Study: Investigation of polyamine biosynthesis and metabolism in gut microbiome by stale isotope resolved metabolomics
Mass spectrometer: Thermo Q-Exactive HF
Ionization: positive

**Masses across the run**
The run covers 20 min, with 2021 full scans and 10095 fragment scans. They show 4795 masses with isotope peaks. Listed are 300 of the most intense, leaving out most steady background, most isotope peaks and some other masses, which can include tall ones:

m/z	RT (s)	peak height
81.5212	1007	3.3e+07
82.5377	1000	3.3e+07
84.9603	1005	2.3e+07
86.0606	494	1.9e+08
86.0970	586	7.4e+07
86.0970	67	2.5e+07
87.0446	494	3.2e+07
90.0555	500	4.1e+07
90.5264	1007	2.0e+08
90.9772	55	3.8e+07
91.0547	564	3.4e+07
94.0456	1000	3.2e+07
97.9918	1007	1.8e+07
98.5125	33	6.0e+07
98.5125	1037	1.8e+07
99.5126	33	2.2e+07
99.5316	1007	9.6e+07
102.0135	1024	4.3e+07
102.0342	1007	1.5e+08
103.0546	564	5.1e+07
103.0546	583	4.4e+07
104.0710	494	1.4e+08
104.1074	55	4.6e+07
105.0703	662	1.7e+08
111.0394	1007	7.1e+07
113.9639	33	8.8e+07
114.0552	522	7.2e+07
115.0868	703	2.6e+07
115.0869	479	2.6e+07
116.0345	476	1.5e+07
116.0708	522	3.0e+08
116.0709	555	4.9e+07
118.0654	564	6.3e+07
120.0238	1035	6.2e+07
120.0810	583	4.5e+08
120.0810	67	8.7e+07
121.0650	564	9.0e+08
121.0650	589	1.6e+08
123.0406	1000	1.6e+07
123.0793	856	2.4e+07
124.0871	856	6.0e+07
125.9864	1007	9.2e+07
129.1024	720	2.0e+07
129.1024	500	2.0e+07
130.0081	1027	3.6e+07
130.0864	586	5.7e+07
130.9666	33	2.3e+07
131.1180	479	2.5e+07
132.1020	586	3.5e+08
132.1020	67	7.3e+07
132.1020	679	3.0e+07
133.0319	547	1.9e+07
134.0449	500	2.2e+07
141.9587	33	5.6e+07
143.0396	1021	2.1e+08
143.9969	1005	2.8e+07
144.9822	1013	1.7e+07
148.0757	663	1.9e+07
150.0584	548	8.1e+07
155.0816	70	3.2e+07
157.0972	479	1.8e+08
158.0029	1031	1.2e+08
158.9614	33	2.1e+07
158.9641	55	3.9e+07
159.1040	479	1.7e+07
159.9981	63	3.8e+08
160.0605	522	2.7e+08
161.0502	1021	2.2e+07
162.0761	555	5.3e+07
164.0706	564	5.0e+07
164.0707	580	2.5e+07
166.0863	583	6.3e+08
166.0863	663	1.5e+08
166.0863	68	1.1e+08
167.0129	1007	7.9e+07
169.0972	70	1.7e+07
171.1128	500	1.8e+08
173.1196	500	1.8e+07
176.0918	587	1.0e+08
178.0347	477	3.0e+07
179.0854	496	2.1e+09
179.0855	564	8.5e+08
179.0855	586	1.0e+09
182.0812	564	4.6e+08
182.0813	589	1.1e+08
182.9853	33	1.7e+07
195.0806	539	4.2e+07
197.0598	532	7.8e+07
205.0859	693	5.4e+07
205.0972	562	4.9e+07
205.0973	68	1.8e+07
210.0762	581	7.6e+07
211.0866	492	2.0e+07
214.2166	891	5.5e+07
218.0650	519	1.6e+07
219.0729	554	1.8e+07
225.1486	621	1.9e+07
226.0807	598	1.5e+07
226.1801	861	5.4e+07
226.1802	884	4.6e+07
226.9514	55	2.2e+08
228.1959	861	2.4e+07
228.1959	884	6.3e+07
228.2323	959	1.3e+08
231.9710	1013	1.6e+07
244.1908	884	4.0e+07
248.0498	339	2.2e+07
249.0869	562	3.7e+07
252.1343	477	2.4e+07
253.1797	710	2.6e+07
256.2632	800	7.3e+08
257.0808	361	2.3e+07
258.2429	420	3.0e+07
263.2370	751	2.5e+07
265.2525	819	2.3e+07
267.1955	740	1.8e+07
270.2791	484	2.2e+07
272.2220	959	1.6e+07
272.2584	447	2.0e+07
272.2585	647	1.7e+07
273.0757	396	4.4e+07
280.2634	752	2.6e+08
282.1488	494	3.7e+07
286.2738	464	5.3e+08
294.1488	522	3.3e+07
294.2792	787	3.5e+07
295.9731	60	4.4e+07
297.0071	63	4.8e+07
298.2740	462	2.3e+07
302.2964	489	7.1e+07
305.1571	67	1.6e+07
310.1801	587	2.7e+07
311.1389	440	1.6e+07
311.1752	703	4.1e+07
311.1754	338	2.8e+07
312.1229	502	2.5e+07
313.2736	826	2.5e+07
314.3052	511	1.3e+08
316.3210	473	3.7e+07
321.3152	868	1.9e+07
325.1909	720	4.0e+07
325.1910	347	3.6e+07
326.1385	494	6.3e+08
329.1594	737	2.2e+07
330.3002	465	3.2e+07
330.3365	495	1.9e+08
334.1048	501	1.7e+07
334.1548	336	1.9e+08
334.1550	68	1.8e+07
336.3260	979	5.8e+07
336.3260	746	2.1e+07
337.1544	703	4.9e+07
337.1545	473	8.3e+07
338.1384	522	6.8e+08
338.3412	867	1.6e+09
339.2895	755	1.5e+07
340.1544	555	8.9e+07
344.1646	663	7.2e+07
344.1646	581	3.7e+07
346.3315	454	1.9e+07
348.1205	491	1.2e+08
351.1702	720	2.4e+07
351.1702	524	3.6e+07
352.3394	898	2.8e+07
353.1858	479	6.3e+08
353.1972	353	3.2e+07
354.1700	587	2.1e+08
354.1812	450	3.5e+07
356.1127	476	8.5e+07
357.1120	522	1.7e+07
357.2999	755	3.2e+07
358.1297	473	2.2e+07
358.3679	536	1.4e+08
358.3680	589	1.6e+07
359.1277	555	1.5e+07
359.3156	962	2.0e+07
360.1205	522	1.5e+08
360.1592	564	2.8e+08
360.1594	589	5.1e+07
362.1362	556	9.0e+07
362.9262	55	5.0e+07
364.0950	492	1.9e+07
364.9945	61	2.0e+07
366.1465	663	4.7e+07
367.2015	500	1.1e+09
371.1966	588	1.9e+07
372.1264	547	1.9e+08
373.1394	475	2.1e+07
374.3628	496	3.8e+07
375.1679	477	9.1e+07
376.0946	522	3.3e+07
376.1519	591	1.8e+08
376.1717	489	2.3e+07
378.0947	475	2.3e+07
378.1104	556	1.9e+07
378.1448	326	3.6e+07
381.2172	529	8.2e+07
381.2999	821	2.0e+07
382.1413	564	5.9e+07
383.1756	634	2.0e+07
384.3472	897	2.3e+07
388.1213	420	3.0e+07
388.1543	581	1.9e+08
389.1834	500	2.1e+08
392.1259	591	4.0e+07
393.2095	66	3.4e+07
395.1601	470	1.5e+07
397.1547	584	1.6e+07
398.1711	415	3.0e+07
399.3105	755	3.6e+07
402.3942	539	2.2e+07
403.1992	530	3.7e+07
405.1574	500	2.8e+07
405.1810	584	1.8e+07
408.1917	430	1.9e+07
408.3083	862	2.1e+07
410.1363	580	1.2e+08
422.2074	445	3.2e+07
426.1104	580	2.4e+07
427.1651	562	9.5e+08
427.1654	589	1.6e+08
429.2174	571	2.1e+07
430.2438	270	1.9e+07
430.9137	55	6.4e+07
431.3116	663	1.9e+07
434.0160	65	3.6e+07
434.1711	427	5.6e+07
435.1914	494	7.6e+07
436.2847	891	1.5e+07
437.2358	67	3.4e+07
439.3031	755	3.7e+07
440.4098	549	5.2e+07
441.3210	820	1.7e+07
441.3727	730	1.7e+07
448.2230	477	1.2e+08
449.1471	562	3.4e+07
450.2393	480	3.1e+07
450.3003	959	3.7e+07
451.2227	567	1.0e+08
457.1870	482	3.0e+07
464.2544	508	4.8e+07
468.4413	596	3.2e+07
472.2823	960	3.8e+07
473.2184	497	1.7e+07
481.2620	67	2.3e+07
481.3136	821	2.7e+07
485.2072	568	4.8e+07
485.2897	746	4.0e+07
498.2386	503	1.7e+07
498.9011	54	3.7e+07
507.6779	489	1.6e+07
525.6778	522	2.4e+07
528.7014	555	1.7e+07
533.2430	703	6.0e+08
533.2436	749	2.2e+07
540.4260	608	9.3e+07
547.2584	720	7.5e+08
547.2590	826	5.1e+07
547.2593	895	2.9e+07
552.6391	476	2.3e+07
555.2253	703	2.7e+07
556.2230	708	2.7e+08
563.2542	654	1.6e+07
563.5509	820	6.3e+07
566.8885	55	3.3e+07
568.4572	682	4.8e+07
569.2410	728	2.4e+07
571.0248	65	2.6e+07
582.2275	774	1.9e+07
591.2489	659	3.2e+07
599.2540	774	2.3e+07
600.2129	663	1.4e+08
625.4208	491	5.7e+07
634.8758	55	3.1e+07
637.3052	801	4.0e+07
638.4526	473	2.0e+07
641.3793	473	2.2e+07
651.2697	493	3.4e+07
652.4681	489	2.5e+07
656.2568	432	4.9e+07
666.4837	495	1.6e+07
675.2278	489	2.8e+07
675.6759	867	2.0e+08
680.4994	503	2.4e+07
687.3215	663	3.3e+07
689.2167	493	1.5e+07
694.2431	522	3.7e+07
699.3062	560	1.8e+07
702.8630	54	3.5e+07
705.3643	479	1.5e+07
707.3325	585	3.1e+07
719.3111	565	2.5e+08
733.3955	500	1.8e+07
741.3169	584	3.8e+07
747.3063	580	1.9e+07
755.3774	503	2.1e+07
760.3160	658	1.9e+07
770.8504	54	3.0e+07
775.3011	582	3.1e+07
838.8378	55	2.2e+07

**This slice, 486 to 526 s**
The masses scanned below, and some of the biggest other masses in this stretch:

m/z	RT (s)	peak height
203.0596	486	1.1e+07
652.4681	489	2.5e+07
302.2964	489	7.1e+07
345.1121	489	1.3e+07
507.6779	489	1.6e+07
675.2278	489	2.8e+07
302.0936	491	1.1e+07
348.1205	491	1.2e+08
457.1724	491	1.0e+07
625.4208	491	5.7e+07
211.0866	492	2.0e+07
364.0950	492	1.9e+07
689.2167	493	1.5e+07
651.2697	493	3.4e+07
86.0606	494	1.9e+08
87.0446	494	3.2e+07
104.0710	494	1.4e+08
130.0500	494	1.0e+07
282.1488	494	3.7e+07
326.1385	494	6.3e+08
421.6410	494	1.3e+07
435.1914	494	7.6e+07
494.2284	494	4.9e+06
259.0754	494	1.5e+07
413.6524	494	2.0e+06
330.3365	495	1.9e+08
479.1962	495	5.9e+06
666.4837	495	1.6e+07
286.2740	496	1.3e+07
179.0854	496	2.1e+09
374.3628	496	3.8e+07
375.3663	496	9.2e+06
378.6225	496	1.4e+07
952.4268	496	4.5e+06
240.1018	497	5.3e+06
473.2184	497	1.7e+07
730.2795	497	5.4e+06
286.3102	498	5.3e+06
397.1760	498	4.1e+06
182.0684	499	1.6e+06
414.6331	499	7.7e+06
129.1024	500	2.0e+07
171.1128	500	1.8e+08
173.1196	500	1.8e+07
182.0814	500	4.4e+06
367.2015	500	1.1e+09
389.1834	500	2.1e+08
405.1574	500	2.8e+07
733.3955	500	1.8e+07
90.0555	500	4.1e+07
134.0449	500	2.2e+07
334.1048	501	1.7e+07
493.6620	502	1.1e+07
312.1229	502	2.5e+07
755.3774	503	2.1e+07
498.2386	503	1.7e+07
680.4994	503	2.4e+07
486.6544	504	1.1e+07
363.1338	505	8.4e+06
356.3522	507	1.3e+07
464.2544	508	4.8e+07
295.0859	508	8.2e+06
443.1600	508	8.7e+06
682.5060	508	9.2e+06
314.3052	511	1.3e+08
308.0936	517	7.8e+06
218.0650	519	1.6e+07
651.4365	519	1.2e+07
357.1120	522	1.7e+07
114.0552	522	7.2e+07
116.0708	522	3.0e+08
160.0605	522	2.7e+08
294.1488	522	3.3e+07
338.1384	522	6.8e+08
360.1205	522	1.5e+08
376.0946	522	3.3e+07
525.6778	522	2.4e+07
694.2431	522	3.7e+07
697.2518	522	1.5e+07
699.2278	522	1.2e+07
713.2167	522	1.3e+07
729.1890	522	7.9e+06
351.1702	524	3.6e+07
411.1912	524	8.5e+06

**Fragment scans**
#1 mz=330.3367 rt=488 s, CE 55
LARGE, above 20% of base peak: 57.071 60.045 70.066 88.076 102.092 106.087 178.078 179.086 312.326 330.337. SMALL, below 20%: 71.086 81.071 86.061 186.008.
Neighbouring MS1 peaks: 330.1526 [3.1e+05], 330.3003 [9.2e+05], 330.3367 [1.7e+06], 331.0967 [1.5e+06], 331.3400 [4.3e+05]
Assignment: Ion formula C20H44NO2+; adduct and structure open. Confidence 1.00.
Peak formulas, by exact mass:
- 57.071 C4H9+
- 71.086 C5H11+
- 81.071 C6H9+
- 330.337 C20H44NO2+ (precursor)

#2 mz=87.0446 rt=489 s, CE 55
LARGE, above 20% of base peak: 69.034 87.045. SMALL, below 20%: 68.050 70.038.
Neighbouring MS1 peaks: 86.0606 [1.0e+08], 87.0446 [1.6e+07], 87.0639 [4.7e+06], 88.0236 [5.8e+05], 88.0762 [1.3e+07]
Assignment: Ion formula probably C4H7O2+. Confidence 0.83.
Peak formulas, by exact mass:
- 69.034 C4H5O+ loss of H2O
- 87.045 C4H7O2+ (precursor)

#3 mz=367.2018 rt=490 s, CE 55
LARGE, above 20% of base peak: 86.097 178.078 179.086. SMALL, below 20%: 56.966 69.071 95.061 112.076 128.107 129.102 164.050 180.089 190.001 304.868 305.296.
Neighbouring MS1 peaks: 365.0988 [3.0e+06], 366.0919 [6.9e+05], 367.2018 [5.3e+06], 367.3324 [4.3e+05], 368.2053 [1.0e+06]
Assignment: Likely formula C22H26N2O3 ([M+H]+, ion C22H27N2O3+). Confidence 0.99. Likely class: Fluorenes.
Peak formulas, by exact mass:
- 69.071 C5H9+
- 86.097 C5H12N+
- 112.076 C6H10NO+
- 128.107 C7H14NO+
- 129.102 C6H13N2O+
- 178.078 C14H10+•
- 179.086 C14H11+ loss of C8H16N2O3
Chance of each structure for C22H26N2O3 [M+H]+:
- CC(=O)NCCCCCNC(=O)OCC1c2ccccc2-c2ccccc21 (in silico): 0.22
- not listed: 0.78

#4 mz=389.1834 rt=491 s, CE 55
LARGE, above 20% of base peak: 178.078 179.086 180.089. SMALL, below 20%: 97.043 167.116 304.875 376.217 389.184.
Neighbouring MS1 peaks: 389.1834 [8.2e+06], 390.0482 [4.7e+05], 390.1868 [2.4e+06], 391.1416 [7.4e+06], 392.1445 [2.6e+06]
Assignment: Appears at about the same time as scan 3, and together they fit one molecule, C22H26N2O3, as [M+H]+ there and [M+Na]+ here. So this ion is probably C22H26N2NaO3+.
Peak formulas, by exact mass:
- 167.116 C7H16N2NaO+
- 178.078 C14H10+•
- 179.086 C14H11+
- 389.184 C22H26N2NaO3+ (precursor)

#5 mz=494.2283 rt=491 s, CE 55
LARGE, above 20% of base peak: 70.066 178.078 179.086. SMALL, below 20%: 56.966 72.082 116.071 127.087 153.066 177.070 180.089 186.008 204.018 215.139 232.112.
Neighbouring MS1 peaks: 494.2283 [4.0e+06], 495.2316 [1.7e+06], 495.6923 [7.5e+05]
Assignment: Ion formula C27H32N3O6+; adduct and structure open. Confidence 0.98.
Peak formulas, by exact mass:
- 70.066 C4H8N+
- 72.082 C4H10N+
- 127.087 C6H11N2O+
- 178.078 C14H10+•
- 179.086 C14H11+

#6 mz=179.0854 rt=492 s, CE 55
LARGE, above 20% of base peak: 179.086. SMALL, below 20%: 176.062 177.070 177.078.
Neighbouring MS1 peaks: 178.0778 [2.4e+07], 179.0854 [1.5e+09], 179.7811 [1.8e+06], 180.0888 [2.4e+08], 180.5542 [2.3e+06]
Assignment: Ion formula C14H11+; adduct and structure open. Possibly formed in the source.

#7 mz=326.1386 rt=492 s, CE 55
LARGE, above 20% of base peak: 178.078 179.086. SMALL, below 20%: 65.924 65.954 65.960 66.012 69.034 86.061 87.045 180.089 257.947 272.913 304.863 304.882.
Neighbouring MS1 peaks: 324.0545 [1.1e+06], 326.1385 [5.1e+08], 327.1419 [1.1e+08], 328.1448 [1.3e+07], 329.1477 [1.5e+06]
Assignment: Likely formula C19H19NO4 ([M+H]+, ion C19H20NO4+). Confidence 0.81. Likely class: Fluorenes.
Peak formulas, by exact mass:
- 86.061 C4H8NO+
- 178.078 C14H10+•
- 179.086 C14H11+ loss of C5H9NO4
Chance of each structure for C19H19NO4 [M+H]+:
- Fmoc-GABA-OH, O=C(O)CCCNC(=O)OCC1c2ccccc2-c2ccccc21: 0.09
- CC(CNC(=O)OCC1c2ccccc2-c2ccccc21)C(=O)O: 0.06
- not listed: 0.85

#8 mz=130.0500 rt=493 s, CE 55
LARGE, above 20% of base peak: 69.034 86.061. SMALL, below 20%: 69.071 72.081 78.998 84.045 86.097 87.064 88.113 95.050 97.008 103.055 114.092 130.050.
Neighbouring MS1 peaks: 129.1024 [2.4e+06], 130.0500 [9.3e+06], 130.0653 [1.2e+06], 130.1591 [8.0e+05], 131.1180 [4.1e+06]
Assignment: Ion formula C5H8NO3+; adduct and structure open. Confidence 0.98.
Peak formulas, by exact mass:
- 69.034 C4H5O+ loss of CH3NO2
- 86.061 C4H8NO+ loss of CO2
- 130.050 C5H8NO3+ (precursor)
Chance of each structure for C5H7NO3 [M+H]+:
- pyrrolidone carboxylic acid, O=C(O)N1CCCC1=O: 0.21
- dimethadione, CC1(C)OC(=O)N=C1O: 0.04
- not listed: 0.75

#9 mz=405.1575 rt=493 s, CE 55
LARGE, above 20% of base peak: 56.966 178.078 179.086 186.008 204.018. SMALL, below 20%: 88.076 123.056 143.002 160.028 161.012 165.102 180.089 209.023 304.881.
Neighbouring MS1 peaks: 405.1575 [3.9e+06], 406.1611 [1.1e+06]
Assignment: Elutes with scan 3, and together they fit one molecule, C22H26N2O3, as [M+H]+ there and [M+K]+ here. That would make the ion C22H26KN2O3+.
Peak formulas, by exact mass:
- 88.076 C4H10NO+
- 123.056 C6H7N2O+
- 143.002 C6H4KN2+
- 161.012 C6H6KN2O+
- 165.102 C9H13N2O+
- 178.078 C14H10+•
- 179.086 C14H11+

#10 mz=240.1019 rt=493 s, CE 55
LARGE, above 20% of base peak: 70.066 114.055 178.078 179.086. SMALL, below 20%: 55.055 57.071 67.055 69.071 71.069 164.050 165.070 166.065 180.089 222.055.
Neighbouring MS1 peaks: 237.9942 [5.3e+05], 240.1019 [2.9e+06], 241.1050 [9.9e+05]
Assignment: Likely formula C15H13NO2 ([M+H]+, ion C15H14NO2+). Confidence 0.77.
Peak formulas, by exact mass:
- 70.066 C4H8N+ loss of C11H6O2
- 114.055 C5H8NO2+ loss of C10H6
- 166.065 C12H8N+ loss of C3H6O2
- 178.078 C14H10+•
- 179.086 C14H11+ loss of CH3NO2
Chance of each structure for C15H13NO2 [M+H]+:
- 9-Fluorenylmethyl carbamate, NC(=O)OCC1c2ccccc2-c2ccccc21: 0.47
- not listed: 0.53

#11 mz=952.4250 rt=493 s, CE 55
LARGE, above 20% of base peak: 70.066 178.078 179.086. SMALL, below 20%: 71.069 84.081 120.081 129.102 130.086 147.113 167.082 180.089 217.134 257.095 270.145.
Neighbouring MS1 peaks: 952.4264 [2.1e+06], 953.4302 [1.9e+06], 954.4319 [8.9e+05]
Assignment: Small ions: 130.086 C6H12NO2+, 84.081 C5H10N+, 70.066 C4H8N+.

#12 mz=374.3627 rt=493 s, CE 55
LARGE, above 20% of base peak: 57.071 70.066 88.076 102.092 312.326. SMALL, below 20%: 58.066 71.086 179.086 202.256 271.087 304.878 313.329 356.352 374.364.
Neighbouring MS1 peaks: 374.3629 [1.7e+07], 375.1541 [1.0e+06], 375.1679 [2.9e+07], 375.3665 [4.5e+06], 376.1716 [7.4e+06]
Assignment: Ion formula C22H48NO3+; adduct and structure open. Confidence 1.00.
Peak formulas, by exact mass:
- 57.071 C4H9+
- 58.066 C3H8N+
- 70.066 C4H8N+
- 71.086 C5H11+
- 88.076 C4H10NO+
- 102.092 C5H12NO+
- 374.364 C22H48NO3+ (precursor)

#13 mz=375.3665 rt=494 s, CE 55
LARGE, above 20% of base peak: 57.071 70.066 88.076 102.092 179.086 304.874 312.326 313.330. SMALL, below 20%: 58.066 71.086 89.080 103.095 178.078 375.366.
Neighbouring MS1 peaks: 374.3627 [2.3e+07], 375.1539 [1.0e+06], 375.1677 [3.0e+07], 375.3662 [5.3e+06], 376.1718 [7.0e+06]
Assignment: Ion formula probably C22H48NO3+. The selected precursor is its M+1 isotope peak. Confidence 0.72. The spectrum may be mixed.

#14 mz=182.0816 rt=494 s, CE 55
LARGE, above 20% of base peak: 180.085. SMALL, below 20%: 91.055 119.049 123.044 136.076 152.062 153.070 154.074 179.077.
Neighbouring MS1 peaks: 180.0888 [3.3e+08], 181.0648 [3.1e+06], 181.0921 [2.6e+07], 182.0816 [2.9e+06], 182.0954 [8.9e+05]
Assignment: Ion formula probably C9H12NO3+. Much of the strong signal is not assigned to this ion.

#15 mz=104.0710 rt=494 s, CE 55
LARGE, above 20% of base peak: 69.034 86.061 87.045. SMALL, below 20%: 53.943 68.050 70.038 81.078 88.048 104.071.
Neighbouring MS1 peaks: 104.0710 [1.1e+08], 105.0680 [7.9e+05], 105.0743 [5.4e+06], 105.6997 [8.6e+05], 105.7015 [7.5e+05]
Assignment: gamma-Aminobutyric acid, C4H9NO2, [M+H]+, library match (level 2). SMILES NCCCC(=O)O Ambiguous: 3-aminoisobutanoic acid (CC(CN)C(=O)O) fits too.
Peak formulas, by exact mass:
- 68.050 C4H6N+ loss of 2 H2O
- 69.034 C4H5O+ loss of H2O + NH3
- 86.061 C4H8NO+ loss of H2O
- 87.045 C4H7O2+ loss of NH3
- 104.071 C4H10NO2+ (precursor)

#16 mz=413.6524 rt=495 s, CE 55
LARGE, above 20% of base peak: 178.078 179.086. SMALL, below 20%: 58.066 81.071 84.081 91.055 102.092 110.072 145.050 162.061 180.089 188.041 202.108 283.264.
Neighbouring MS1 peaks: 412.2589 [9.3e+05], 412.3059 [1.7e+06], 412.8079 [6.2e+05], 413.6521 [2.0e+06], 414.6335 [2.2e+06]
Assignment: Small ions: 102.092 C5H12NO+, 91.055 C7H7+, 84.081 C5H10N+, 81.071 C6H9+.

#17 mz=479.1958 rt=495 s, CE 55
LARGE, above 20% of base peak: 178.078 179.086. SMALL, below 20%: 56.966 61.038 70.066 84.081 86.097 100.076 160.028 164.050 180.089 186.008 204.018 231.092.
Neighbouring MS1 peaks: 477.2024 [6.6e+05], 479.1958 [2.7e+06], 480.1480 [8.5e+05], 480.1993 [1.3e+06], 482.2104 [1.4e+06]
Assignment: Appears at about the same time as scan 10, and together they fit one molecule, C15H13NO2, as [M+H]+ there and [2M+H]+ here. The ion is then C30H27N2O4+.
Peak formulas, by exact mass:
- 84.081 C5H10N+
- 178.078 C14H10+•
- 179.086 C14H11+
- 231.092 C16H11N2+

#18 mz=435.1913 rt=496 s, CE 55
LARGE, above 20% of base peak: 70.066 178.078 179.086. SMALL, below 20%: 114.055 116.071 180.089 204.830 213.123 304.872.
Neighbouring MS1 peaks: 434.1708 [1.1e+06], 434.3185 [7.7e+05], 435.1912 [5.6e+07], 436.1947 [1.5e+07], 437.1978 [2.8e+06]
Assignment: Ion formula C25H27N2O5+; adduct and structure open. Confidence 0.99. Likely class: Fluorenes.
Peak formulas, by exact mass:
- 70.066 C4H8N+
- 114.055 C5H8NO2+
- 116.071 C5H10NO2+
- 178.078 C14H10+•
- 179.086 C14H11+

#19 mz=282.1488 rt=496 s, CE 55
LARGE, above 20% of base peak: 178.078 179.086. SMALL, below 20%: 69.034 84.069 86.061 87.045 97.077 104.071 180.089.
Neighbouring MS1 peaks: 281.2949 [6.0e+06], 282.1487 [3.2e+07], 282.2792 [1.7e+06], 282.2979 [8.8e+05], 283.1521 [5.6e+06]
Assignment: Likely formula C18H16O2 ([M+NH4]+, ion C18H20NO2+). Confidence 0.75.
Peak formulas, by exact mass:
- 87.045 C4H7O2+ loss of C14H13N
- 178.078 C14H10+•
- 179.086 C14H11+ loss of C4H9NO2
Chance of each structure:
- 9H-fluoren-9-ylmethyl 2-methylprop-2-enoate, C=C(C)C(=O)OCC1c2ccccc2-c2ccccc21 as [M+NH4]+: 0.21
- 9H-fluoren-1-ylmethyl 2-methylprop-2-enoate, C=C(C)C(=O)OCc1cccc2c1Cc1ccccc1-2 as [M+NH4]+: 0.07
- C=C(C)C(=O)OC1Cc2ccccc2-c2ccccc21 as [M+NH4]+ (in silico): 0.06
- 9H-fluoren-9-ylmethyl 4-aminobutanoate, NCCCC(=O)OCC1c2ccccc2-c2ccccc21 as [M+H]+: 0.05
- (9-methylfluoren-9-yl) 2-methylprop-2-enoate, C=C(C)C(=O)OC1(C)c2ccccc2-c2ccccc21 as [M+NH4]+: 0.04
- not listed: 0.57

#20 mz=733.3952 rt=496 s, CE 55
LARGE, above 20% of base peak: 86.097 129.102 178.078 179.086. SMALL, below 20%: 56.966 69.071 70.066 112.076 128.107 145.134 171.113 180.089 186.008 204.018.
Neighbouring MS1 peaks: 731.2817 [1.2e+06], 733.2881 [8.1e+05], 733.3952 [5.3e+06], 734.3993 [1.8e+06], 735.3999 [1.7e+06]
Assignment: Comes out with scan 3, and together they fit one molecule, C22H26N2O3, as [M+H]+ there and [2M+H]+ here. So this ion is probably C44H53N4O6+.
Peak formulas, by exact mass:
- 69.071 C5H9+
- 70.066 C4H8N+
- 86.097 C5H12N+
- 112.076 C6H10NO+
- 128.107 C7H14NO+
- 129.102 C6H13N2O+
- 145.134 C7H17N2O+
- 171.113 C8H15N2O2+
- 178.078 C14H10+•
- 179.086 C14H11+

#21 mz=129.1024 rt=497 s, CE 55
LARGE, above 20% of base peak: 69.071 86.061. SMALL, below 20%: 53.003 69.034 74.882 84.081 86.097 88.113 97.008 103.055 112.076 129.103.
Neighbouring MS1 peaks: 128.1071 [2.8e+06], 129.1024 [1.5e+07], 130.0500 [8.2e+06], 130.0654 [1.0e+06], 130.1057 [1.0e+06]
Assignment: Elutes with scan 3, whose fragments include this mass, so it may be a piece formed before the scan. From this scan alone: Ion formula C6H13N2O+; adduct and structure open. Confidence 1.00.
Peak formulas, by exact mass:
- 69.034 C4H5O+ loss of C2H8N2
- 69.071 C5H9+ loss of CH4N2O
- 84.081 C5H10N+ loss of CH3NO
- 86.061 C4H8NO+ loss of C2H5N
- 86.097 C5H12N+ loss of HNCO
- 112.076 C6H10NO+ loss of NH3
- 129.103 C6H13N2O+ (precursor)

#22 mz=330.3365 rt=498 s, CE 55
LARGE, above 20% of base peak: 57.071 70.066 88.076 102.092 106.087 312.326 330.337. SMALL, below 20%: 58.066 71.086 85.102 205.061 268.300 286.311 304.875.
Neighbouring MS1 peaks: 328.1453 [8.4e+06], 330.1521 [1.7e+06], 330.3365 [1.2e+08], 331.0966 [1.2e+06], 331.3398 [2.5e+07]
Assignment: Ion formula C20H44NO2+; adduct and structure open. Confidence 1.00.
Peak formulas, by exact mass:
- 57.071 C4H9+
- 71.086 C5H11+
- 85.102 C6H13+
- 330.337 C20H44NO2+ (precursor)

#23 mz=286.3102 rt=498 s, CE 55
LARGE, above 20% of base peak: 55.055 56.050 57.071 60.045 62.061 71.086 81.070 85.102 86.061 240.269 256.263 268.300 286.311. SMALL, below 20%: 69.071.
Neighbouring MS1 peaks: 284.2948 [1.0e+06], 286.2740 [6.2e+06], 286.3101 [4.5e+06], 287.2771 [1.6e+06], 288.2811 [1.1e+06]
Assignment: Ion formula probably C18H40NO+. Confidence 0.61. The spectrum may be mixed.
Peak formulas, by exact mass:
- 55.055 C4H7+
- 56.050 C3H6N+
- 57.071 C4H9+
- 60.045 C2H6NO+
- 62.061 C2H8NO+
- 69.071 C5H9+
- 71.086 C5H11+
- 81.070 C6H9+
- 85.102 C6H13+
- 240.269 C16H34N+ loss of C2H6O
- 286.311 C18H40NO+ (precursor)

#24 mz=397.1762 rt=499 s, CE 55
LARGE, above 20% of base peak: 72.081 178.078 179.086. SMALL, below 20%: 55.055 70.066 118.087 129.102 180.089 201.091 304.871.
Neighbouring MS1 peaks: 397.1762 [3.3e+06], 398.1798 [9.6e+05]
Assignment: Likely formula C22H24N2O5 ([M+H]+, ion C22H25N2O5+). Confidence 0.94. Likely class: Fluorenes.
Peak formulas, by exact mass:
- 72.081 C4H10N+
- 118.087 C5H12NO2+
- 129.102 C6H13N2O+
- 178.078 C14H10+•
- 179.086 C14H11+
Chance of each structure for C22H24N2O5 [M+H]+:
- CC(=O)NCCCC(NC(=O)OCC1c2ccccc2-c2ccccc21)C(=O)O: 0.14
- CC(=O)NC(CCCNC(=O)OCC1c2ccccc2-c2ccccc21)C(=O)O (in silico): 0.05
- not listed: 0.81

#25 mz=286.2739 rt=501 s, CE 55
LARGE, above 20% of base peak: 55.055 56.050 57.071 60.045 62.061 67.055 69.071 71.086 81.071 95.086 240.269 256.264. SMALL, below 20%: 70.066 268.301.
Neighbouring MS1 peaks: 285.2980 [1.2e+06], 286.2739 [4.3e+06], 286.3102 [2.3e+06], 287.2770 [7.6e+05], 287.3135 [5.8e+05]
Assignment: Ion formula C17H36NO2+; adduct and structure open. Confidence 1.00. Likely class: Organooxygen compounds.
Peak formulas, by exact mass:
- 55.055 C4H7+
- 56.050 C3H6N+
- 57.071 C4H9+
- 60.045 C2H6NO+
- 62.061 C2H8NO+
- 67.055 C5H7+
- 69.071 C5H9+
- 70.066 C4H8N+
- 71.086 C5H11+
- 81.071 C6H9+
- 95.086 C7H11+
- 240.269 C16H34N+ loss of CH2O2

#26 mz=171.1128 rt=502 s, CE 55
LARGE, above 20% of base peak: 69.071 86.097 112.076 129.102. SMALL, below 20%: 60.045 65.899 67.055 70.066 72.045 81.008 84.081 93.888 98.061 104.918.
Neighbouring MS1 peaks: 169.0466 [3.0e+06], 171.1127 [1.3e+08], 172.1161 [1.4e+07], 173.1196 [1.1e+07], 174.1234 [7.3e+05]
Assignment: Ion formula C8H15N2O2+; adduct and structure open. Confidence 1.00.
Peak formulas, by exact mass:
- 60.045 C2H6NO+ loss of C6H9NO
- 69.071 C5H9+ loss of C3H6N2O2
- 84.081 C5H10N+ loss of C3H5NO2
- 86.097 C5H12N+ loss of C3H3NO2
- 98.061 C5H8NO+ loss of C3H7NO
- 112.076 C6H10NO+ loss of C2H5NO
- 129.102 C6H13N2O+ loss of C2H2O

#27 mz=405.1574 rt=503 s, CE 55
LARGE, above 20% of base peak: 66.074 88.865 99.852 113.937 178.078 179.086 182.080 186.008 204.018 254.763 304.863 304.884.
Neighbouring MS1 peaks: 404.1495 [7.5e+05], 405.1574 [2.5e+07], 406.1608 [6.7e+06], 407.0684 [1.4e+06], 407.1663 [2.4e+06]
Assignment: This mass peaks at the same time as that of scan 3, and the two masses fit one molecule, C22H26N2O3, as [M+H]+ there and [M+K]+ here. So this ion is probably C22H26KN2O3+.

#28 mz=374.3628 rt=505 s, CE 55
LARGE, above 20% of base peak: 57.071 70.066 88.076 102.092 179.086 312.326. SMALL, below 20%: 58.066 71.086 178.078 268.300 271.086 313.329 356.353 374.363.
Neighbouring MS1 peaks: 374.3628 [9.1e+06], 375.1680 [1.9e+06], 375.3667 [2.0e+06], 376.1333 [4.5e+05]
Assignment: Ion formula C22H48NO3+; adduct and structure open. Confidence 1.00.
Peak formulas, by exact mass:
- 57.071 C4H9+
- 58.066 C3H8N+
- 70.066 C4H8N+
- 71.086 C5H11+
- 88.076 C4H10NO+
- 102.092 C5H12NO+
- 268.300 C18H38N+ loss of C4H10O3
- 374.363 C22H48NO3+ (precursor)

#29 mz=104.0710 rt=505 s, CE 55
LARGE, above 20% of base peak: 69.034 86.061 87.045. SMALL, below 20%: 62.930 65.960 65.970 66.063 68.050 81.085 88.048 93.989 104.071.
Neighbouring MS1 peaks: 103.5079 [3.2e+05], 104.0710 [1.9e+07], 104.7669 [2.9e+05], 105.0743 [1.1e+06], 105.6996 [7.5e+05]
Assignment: Putatively gamma-Aminobutyric acid (C4H9NO2, [M+H]+): NCCCC(=O)O The isomer 3-aminoisobutanoic acid (CC(CN)C(=O)O) fits about as well.
Peak formulas, by exact mass:
- 68.050 C4H6N+ loss of 2 H2O
- 69.034 C4H5O+ loss of H2O + NH3
- 86.061 C4H8NO+ loss of H2O
- 87.045 C4H7O2+ loss of NH3
- 104.071 C4H10NO2+ (precursor)

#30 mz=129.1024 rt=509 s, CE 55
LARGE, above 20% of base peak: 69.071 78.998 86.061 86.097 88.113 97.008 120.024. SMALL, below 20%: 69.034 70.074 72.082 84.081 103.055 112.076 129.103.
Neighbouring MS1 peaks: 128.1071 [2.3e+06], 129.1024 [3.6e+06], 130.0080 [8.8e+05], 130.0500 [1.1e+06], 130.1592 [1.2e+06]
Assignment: This mass peaks at the same time as that of scan 3, which has this ion among its fragments, so it may be a piece broken off in the ion source. From this scan alone: Likely formula C6H12N2O ([M+H]+, ion C6H13N2O+). Confidence 0.85.
Peak formulas, by exact mass:
- 69.034 C4H5O+ loss of C2H8N2
- 69.071 C5H9+ loss of CH4N2O
- 72.082 C4H10N+ loss of C2H3NO
- 84.081 C5H10N+ loss of CH3NO
- 86.061 C4H8NO+ loss of C2H5N
- 86.097 C5H12N+ loss of HNCO
- 112.076 C6H10NO+ loss of NH3
- 129.103 C6H13N2O+ (precursor)
Chance of each structure for C6H12N2O [M+H]+:
- piperidine-1-carboxamide, NC(=O)N1CCCCC1: 0.15
- 5-isocyanatopentan-1-amine, NCCCCCN=C=O: 0.12
- not listed: 0.73

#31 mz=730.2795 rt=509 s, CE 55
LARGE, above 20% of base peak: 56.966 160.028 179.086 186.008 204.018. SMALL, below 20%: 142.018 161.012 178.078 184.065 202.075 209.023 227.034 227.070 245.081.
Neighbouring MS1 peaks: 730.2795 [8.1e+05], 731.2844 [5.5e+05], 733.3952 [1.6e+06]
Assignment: Unknown.

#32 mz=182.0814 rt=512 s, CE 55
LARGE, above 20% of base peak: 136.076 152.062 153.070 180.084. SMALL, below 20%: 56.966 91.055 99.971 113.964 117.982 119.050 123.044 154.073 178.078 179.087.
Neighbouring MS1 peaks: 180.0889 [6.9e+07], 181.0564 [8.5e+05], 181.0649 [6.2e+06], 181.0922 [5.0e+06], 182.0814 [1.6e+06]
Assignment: Ion formula probably C9H12NO3+. Much of the strong signal is not assigned to this ion.

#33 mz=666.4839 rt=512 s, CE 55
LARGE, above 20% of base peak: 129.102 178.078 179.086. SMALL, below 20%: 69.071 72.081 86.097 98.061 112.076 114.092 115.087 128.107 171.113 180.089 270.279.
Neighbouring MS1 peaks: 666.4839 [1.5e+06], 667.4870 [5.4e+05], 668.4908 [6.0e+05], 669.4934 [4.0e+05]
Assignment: Small ions: 129.102 C6H13N2O+, 128.107 C7H14NO+, 115.087 C5H11N2O+, 114.092 C6H12NO+, 112.076 C6H10NO+, 98.061 C5H8NO+, 86.097 C5H12N+, 72.081 C4H10N+.

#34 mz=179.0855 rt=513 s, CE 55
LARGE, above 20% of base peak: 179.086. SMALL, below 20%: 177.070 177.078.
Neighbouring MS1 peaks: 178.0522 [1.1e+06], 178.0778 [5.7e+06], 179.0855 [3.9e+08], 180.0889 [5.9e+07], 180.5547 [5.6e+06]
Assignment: Ion formula C14H11+; adduct and structure open. Possibly formed in the source.

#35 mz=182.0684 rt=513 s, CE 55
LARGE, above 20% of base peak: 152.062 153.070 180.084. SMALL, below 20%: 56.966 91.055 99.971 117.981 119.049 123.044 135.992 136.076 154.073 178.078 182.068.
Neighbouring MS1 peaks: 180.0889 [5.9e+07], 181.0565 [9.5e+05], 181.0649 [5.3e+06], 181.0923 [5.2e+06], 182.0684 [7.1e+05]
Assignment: Ion formula probably C13H9O+. The selected precursor is its M+1 isotope peak. The spectrum may be mixed.

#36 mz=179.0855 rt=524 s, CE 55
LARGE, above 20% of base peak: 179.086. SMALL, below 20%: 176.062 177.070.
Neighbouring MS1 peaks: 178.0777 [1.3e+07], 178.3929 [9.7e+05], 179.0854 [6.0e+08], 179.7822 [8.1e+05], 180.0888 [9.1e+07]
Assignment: Ion formula C14H11+; adduct and structure open. Possibly formed in the source.

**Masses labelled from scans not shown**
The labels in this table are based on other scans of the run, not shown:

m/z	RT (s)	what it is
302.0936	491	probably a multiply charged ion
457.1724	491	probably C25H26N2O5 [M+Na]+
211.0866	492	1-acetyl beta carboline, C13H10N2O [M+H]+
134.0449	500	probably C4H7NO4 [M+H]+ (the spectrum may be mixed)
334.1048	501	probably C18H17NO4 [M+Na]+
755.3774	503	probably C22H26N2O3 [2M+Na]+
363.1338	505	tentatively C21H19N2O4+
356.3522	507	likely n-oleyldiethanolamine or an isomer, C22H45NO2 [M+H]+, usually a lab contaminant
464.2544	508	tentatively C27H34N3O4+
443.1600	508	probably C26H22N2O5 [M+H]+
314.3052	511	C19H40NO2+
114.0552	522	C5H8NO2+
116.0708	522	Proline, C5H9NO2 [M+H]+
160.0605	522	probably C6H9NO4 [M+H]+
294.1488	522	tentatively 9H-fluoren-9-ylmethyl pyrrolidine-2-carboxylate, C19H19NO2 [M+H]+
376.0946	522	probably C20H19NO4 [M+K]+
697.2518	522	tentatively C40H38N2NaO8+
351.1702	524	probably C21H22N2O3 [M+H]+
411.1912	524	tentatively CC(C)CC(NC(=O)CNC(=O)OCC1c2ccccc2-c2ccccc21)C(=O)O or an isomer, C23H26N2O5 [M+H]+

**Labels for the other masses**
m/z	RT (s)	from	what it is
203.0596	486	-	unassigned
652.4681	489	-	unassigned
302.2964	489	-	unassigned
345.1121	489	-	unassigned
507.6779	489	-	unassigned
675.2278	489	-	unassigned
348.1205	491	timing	probably [M+Na]+ of the molecule that gives 326.1385 (C19H19NO4)
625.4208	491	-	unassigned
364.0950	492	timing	probably [M+K]+ of the molecule that gives 326.1385 (C19H19NO4)
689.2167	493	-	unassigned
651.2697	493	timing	probably [2M+H]+ of the molecule that gives 326.1385 (C19H19NO4)
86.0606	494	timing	probably [M+H-H2O]+ of the molecule that gives 104.0710 (putatively gamma-Aminobutyric acid or an isomer)
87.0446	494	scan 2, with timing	probably [M+H-NH3]+ of the molecule that gives 104.0710 (putatively gamma-Aminobutyric acid or an isomer)
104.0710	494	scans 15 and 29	putatively gamma-Aminobutyric acid or an isomer, C4H9NO2 [M+H]+
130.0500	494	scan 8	C5H8NO3+
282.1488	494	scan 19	probably C18H16O2 [M+NH4]+
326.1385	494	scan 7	probably C19H19NO4 [M+H]+
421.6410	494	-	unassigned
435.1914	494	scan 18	C25H27N2O5+
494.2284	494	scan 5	C27H32N3O6+
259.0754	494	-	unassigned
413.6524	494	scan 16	unassigned
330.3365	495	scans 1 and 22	C20H44NO2+
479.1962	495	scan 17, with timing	probably [2M+H]+ of the molecule that gives 240.1018 (C15H13NO2)
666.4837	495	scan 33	unassigned
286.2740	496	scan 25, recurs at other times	C17H36NO2+ (perhaps background, or a peak's tail)
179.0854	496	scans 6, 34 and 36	probably C14H11+
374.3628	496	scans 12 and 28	C22H48NO3+
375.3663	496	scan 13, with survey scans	probably an isotope peak of 374.3628
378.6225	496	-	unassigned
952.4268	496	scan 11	unassigned
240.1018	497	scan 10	probably C15H13NO2 [M+H]+
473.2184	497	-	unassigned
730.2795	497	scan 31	unassigned
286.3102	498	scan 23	tentatively C18H40NO+ (the spectrum may be mixed)
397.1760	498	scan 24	probably C22H24N2O5 [M+H]+
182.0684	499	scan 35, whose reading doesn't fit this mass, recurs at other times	unassigned (perhaps background, or a peak's tail)
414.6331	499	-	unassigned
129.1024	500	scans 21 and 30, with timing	C6H13N2O+, probably an in-source fragment of the molecule that gives 367.2015 (C22H26N2O3)
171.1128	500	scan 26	C8H15N2O2+
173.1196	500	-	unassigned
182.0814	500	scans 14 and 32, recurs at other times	tentatively C9H12NO3+ (the spectrum may be mixed) (perhaps background, or a peak's tail)
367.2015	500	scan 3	probably C22H26N2O3 [M+H]+
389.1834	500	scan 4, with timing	probably [M+Na]+ of the molecule that gives 367.2015 (C22H26N2O3)
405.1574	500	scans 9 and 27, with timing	probably [M+K]+ of the molecule that gives 367.2015 (C22H26N2O3)
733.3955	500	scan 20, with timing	probably [2M+H]+ of the molecule that gives 367.2015 (C22H26N2O3)
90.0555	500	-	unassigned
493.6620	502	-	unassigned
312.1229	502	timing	probably [M+H]+ of the molecule that gives 334.1048 (C18H17NO4)
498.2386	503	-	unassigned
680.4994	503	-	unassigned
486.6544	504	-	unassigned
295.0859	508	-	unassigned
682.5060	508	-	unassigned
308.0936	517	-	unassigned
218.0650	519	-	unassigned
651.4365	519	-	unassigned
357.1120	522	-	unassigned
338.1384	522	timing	probably [M+H]+ of the molecule that gives 376.0946 (C20H19NO4)
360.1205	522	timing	probably [M+Na]+ of the molecule that gives 376.0946 (C20H19NO4)
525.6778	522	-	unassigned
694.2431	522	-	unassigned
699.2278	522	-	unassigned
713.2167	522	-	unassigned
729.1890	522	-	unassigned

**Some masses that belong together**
- At 494 s, 3 masses probably come from one molecule, putatively gamma-Aminobutyric acid or an isomer (C4H9NO2): 104.0710 [M+H]+, 86.0606 [M+H-H2O]+ and 87.0446 [M+H-NH3]+.
- At 494 s, 4 masses probably come from one molecule, C19H19NO4: 326.1385 [M+H]+, 348.1205 [M+Na]+, 364.0950 [M+K]+ and 651.2697 [2M+H]+.
- At 497 s, 2 masses probably come from one molecule, C15H13NO2: 240.1018 [M+H]+ and 479.1962 [2M+H]+.
- At 500 s, 5 masses probably come from one molecule, C22H26N2O3: 367.2015 [M+H]+, 389.1834 [M+Na]+, 405.1574 [M+K]+, 733.3955 [2M+H]+ and 129.1024 fragment.
- At 501 s, 2 masses probably come from one molecule, C18H17NO4: 334.1048 [M+Na]+ and 312.1229 [M+H]+.
- At 522 s, 3 masses probably come from one molecule, C20H19NO4: 376.0946 [M+K]+, 338.1384 [M+H]+ and 360.1205 [M+Na]+.